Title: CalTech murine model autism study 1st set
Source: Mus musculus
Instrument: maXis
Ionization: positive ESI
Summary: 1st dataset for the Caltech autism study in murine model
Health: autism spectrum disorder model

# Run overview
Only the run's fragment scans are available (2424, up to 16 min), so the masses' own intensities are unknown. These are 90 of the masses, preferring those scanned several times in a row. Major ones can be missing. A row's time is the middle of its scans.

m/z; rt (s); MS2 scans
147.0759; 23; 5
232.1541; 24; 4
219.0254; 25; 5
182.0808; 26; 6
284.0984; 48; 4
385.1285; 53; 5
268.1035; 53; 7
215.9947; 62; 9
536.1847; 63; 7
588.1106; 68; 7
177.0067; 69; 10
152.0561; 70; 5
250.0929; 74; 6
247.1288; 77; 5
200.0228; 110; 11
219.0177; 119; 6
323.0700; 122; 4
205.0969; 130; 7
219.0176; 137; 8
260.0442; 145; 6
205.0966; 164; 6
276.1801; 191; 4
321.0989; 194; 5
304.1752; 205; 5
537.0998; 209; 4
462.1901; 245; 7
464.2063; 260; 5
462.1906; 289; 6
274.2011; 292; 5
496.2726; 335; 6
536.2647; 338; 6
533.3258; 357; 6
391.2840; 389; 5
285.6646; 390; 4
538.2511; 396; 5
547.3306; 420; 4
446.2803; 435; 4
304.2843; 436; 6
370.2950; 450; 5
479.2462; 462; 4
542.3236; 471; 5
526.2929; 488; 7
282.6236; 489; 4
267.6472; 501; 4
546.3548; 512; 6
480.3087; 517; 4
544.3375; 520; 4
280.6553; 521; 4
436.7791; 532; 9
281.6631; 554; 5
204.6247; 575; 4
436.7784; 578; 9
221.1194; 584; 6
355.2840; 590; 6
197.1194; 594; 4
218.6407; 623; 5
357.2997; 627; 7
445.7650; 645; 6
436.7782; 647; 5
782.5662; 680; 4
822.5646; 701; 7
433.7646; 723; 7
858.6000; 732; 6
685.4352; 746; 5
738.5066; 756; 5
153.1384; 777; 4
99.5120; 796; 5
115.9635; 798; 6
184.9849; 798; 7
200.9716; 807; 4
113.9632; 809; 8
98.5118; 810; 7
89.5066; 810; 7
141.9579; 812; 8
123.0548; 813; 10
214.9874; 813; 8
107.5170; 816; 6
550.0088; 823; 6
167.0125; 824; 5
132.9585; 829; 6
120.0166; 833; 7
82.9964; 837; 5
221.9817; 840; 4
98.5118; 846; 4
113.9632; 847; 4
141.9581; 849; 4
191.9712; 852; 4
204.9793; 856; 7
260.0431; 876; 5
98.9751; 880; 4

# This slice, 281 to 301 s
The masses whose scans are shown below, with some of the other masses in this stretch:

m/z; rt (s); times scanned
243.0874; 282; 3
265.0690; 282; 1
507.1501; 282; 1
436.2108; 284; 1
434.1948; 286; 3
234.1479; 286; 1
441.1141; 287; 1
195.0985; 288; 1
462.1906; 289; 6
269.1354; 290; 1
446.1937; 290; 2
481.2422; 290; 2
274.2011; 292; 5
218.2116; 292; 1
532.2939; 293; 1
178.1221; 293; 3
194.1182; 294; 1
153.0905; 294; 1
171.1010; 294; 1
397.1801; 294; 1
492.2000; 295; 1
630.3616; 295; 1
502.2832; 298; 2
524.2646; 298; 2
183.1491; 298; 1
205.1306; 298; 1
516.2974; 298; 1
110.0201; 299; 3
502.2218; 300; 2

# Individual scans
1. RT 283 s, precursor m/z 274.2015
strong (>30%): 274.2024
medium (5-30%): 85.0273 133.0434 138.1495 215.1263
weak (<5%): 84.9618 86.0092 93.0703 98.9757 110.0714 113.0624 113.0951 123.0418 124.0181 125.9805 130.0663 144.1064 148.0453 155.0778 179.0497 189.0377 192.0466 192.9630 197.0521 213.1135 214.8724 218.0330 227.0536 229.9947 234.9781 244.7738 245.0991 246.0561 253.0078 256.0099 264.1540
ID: Tentative composition C14H28NO4+.

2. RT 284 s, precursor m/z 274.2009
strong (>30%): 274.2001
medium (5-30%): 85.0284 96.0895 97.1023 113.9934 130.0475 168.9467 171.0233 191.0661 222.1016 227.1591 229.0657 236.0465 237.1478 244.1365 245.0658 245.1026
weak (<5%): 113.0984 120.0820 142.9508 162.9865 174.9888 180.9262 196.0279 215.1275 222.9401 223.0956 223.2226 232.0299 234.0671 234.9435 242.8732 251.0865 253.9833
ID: Tentative composition C14H28NO4+.

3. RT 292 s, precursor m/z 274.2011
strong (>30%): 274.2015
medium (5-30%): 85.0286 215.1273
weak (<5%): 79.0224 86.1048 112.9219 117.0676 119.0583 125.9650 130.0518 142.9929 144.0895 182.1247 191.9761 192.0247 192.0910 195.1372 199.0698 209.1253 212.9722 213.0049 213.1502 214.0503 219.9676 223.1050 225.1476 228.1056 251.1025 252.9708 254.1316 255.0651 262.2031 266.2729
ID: Tentative composition C14H28NO4+. Estimated probability 0.75.
Peak assignments: 85.0286: C4H5O2+ | 195.1372: C12H19O2+ | 215.1273: C11H19O4+ (C3H9N lost) | 225.1476: C13H21O3+ | 274.2015: C14H28NO4+ precursor

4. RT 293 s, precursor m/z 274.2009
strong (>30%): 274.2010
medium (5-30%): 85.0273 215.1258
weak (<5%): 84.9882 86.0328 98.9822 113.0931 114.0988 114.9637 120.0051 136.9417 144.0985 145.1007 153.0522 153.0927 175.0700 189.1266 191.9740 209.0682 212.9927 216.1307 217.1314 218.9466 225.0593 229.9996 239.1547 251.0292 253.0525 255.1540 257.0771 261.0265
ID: Ion formula C14H28NO4+; adduct and structure open. Estimated probability 0.97. Class: Fatty Acyls.
Peak assignments: 85.0273: C4H5O2+ | 189.1266: C13H17O+ | 215.1258: C11H19O4+ (C3H9N lost) | 274.2010: C14H28NO4+ precursor

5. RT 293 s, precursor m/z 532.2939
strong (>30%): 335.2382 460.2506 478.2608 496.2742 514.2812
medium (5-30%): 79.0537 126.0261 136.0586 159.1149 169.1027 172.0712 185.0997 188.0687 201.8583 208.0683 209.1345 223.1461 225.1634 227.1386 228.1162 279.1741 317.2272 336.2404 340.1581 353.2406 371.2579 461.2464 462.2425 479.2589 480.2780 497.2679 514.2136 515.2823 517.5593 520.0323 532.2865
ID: Likely formula C26H45NO8S ([M+H]+, ion C26H46NO8S+). Estimated probability 0.95. Class: Steroids and steroid derivatives.
Peak assignments: 79.0537: C6H7+ | 185.0997: C10H17OS+ | 188.0687: C11H10NO2+ | 209.1345: C13H21S+ | 223.1461: C17H19+ | 225.1634: C17H21+ | 279.1741: C20H23O+ | 335.2382: C21H35OS+ | 340.1581: C17H26NO4S+ | 460.2506: C26H38NO4S+ | 462.2425: C26H38O5S+• | 478.2608: C26H40NO5S+ (3 H2O lost) | 496.2742: C26H42NO6S+ (2 H2O lost) | 514.2812: C26H44NO7S+ (H2O lost) | 532.2865: C26H46NO8S+ precursor

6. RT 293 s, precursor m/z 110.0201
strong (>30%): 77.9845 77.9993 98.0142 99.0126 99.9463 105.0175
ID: Reads as inorganic or metal-containing ion. This scan alone may not settle the call. Estimated probability 0.81.

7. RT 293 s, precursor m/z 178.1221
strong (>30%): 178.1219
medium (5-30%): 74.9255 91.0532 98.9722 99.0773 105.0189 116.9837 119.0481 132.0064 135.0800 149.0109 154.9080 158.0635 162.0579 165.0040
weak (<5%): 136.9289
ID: Tentative composition C11H16NO+.

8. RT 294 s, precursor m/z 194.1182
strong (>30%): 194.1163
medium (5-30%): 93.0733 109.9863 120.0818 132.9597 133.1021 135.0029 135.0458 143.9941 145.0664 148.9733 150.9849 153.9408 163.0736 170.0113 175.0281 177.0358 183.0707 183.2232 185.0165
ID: Tentative composition C11H16NO2+. This scan alone may not settle the call.

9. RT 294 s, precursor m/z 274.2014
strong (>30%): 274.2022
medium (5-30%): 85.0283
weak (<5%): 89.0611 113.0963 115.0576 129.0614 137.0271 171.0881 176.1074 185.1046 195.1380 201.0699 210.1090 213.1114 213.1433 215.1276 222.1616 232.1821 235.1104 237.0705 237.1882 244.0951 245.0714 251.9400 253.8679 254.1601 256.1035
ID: Ion formula C14H28NO4+; adduct and structure open. Estimated probability 0.95. Class: Fatty Acyls. This scan alone may not settle the call.
Peak assignments: 85.0283: C4H5O2+ | 113.0963: C7H13O+ | 176.1074: C11H14NO+ | 215.1276: C11H19O4+ (C3H9N lost) | 274.2022: C14H28NO4+ precursor

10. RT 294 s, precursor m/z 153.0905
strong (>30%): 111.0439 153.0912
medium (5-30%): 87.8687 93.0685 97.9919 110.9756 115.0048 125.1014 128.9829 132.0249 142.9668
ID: Likely formula C9H12O2 ([M+H]+, ion C9H13O2+). Estimated probability 0.81.
Peak assignments: 93.0685: C7H9+ (C2H4O2 lost) | 111.0439: C6H7O2+ (C3H6 lost) | 153.0912: C9H13O2+ precursor
Chance of each structure for C9H12O2 [M+H]+: 20% 4-propan-2-yloxyphenol, CC(C)Oc1ccc(O)cc1 | 15% 2-Isopropoxyphenol, CC(C)Oc1ccccc1O | 10% cyclopropyl(3,4-dihydro-2H-pyran-5-yl)methanone, O=C(C1=COCCC1)C1CC1 | 55% not listed

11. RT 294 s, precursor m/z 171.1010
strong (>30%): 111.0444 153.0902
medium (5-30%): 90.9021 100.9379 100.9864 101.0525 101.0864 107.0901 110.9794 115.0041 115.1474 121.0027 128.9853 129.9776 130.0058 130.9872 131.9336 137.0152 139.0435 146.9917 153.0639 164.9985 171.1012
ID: Ion formula C9H15O3+; adduct and structure open.

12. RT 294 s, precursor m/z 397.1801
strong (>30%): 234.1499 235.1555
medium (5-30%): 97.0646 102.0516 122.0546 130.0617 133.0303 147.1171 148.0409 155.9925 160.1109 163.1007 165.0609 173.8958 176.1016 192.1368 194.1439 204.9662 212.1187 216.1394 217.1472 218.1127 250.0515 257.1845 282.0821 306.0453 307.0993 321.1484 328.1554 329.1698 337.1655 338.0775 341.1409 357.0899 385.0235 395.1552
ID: Fragments with one fitting formula: 160.1109 C11H14N+, 147.1171 C11H15+.

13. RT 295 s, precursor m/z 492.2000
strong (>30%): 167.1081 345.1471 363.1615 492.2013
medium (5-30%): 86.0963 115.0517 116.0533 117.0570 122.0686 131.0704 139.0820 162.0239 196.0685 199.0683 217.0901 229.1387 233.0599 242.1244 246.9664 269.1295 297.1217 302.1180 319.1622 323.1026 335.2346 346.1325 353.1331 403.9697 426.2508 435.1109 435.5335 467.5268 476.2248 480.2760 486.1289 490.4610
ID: Fragments with one fitting formula: 131.0704 C6H11O3+, 86.0963 C5H12N+. Commonly read as 86.0963 (leucine or isoleucine immonium), though other structures fit.

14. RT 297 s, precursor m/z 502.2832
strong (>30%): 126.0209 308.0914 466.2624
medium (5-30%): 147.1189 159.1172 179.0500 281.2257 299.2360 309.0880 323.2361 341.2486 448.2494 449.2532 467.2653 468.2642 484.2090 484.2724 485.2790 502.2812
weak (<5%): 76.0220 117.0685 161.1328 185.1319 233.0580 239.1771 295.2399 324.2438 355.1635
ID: Likely formula C25H43NO7S ([M+H]+, ion C25H44NO7S+). Estimated probability 0.96. Class: Steroids and steroid derivatives.
Peak assignments: 126.0209: C2H8NO3S+ | 147.1189: C8H19S+ | 159.1172: C12H15+ | 161.1328: C12H17+ | 295.2399: C22H31+ | 299.2360: C21H31O+ | 323.2361: C23H31O+ | 448.2494: C25H38NO4S+ (3 H2O lost) | 466.2624: C25H40NO5S+ (2 H2O lost) | 484.2724: C25H42NO6S+ (H2O lost) | 502.2812: C25H44NO7S+ precursor
Chance of each structure for C25H43NO7S [M+H]+: 14% CC(CC(=O)NCCS(=O)(=O)O)C1CCC2C3C(O)C(O)C4CC(O)CCC4(C)C3CCC12C (in silico) | 6% CC(CC(=O)NCCS(=O)(=O)O)C1CCC2C3C(O)CC4CC(O)CCC4(C)C3CC(O)C12C | 80% not listed

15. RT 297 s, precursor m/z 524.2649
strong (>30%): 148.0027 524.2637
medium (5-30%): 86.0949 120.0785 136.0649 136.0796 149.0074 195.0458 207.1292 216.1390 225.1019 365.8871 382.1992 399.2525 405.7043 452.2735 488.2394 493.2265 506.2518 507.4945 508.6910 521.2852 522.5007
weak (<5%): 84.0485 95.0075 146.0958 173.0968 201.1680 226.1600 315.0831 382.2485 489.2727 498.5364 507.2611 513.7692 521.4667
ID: Comes out with scan 14, and together they fit one molecule, C25H43NO7S, as [M+H]+ there and [M+Na]+ here. Likely CC(CC(=O)NCCS(=O)(=O)O)C1CCC2C3C(O)CC4CC(O)CCC4(C)C3CC(O)C12C or a close isomer (C25H43NO7S, [M+Na]+). Estimated probability 0.73.
Peak assignments: 120.0785: C6H11NNa+ | 136.0796: C5H14NOS+ | 146.0958: C10H12N+ | 195.0458: C10H11O2S+ | 216.1390: C14H18NO+ | 382.1992: C18H33NNaO4S+ | 506.2518: C25H41NNaO6S+ (H2O lost) | 524.2637: C25H43NNaO7S+ precursor

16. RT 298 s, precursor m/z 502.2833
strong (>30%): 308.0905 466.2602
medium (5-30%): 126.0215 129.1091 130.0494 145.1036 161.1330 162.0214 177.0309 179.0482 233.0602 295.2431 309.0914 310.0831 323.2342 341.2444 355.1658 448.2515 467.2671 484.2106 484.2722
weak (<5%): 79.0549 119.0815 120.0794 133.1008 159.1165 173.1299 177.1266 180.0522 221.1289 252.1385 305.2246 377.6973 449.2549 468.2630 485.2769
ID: Elutes with scan 15, and together they fit one molecule, C25H43NO7S, as [M+Na]+ there and [M+H]+ here. That would make the ion C25H44NO7S+.
Peak assignments: 79.0549: C6H7+ | 126.0215: C2H8NO3S+ | 130.0494: C5H8NO3+ | 145.1036: C8H17S+ | 159.1165: C12H15+ | 161.1330: C12H17+ | 162.0214: C5H8NO3S+ | 179.0482: C13H7O+ | 233.0602: C16H9O2+ | 252.1385: C17H18NO+ | 295.2431: C19H35S+ | 305.2246: C23H29+ | 323.2342: C23H31O+ | 341.2444: C23H33O2+ | 448.2515: C25H38NO4S+ (3 H2O lost) | 466.2602: C25H40NO5S+ (2 H2O lost) | 467.2671: C25H41NO5S+• | 484.2722: C25H42NO6S+ (H2O lost)
Chance of each structure for C25H43NO7S [M+H]+: 4% CC(CC(=O)NCCS(=O)(=O)O)C1CCC2C3C(O)CC4CC(O)CCC4(C)C3CC(O)C12C | 3% CC(CCC(=O)NCS(=O)(=O)O)C1CCC2C3C(O)CC4CC(O)CCC4(C)C3CC(O)C12C | 3% CC12CCC(O)CC1CC(O)C1C2CC(O)C2(C)C(CCCC(=O)NCCS(=O)(=O)O)CCC12 | 90% not listed

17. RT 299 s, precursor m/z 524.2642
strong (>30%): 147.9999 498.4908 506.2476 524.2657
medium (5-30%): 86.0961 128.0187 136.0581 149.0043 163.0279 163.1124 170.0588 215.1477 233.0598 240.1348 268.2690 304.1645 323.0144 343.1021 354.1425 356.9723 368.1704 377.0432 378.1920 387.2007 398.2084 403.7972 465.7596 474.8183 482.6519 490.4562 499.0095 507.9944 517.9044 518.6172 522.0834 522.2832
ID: Elutes with scan 14, and together they fit one molecule, C25H43NO7S, as [M+H]+ there and [M+Na]+ here. That would make the ion C25H43NNaO7S+.

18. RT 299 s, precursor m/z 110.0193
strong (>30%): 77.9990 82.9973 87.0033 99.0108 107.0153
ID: Reads as inorganic or metal-containing ion. This scan alone may not settle the call. Estimated probability 0.79.

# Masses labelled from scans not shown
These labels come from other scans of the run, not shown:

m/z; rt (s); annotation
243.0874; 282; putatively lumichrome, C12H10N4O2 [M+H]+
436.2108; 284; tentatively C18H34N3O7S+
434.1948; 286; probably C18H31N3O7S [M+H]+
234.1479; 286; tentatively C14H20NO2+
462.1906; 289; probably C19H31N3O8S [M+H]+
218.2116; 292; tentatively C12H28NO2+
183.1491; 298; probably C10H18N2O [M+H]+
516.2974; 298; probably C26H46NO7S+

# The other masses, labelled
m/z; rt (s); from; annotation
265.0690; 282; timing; probably [M+Na]+ of the molecule that gives 243.0874 (putatively lumichrome)
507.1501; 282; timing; probably [2M+Na]+ of the molecule that gives 243.0874 (putatively lumichrome)
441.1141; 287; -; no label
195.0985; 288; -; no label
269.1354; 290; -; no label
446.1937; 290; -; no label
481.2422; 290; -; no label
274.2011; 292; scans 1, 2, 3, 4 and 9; tentatively C14H28NO4+
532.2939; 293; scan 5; probably C26H45NO8S [M+H]+
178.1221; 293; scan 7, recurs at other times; tentatively C11H16NO+ (perhaps background, or a peak's tail)
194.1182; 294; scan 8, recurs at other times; tentatively C11H16NO2+ (perhaps background, or a peak's tail)
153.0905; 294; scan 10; probably C9H12O2 [M+H]+
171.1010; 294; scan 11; probably C9H15O3+
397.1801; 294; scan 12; no label
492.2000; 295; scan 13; no label
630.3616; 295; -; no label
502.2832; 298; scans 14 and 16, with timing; probably [M+H]+ of the molecule that gives 524.2646 (C25H43NO7S)
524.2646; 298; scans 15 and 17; likely CC(CC(=O)NCCS(=O)(=O)O)C1CCC2C3C(O)CC4CC(O)CCC4(C)C3CC(O)C12C or an isomer, C25H43NO7S [M+Na]+
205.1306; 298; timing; probably [M+Na]+ of the molecule that gives 183.1491 (C10H18N2O)
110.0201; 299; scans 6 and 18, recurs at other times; probably an inorganic or metal-containing ion (perhaps background, or a peak's tail)
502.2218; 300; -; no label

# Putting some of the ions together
- At 282 s, 3 masses probably come from one molecule, putatively lumichrome (C12H10N4O2): 243.0874 [M+H]+, 265.0690 [M+Na]+ and 507.1501 [2M+Na]+.
- At 298 s, 2 masses probably come from one molecule, likely CC(CC(=O)NCCS(=O)(=O)O)C1CCC2C3C(O)CC4CC(O)CCC4(C)C3CC(O)C12C or an isomer (C25H43NO7S): 524.2646 [M+Na]+ and 502.2832 [M+H]+.
- At 298 s, 2 masses probably come from one molecule, C10H18N2O: 183.1491 [M+H]+ and 205.1306 [M+Na]+.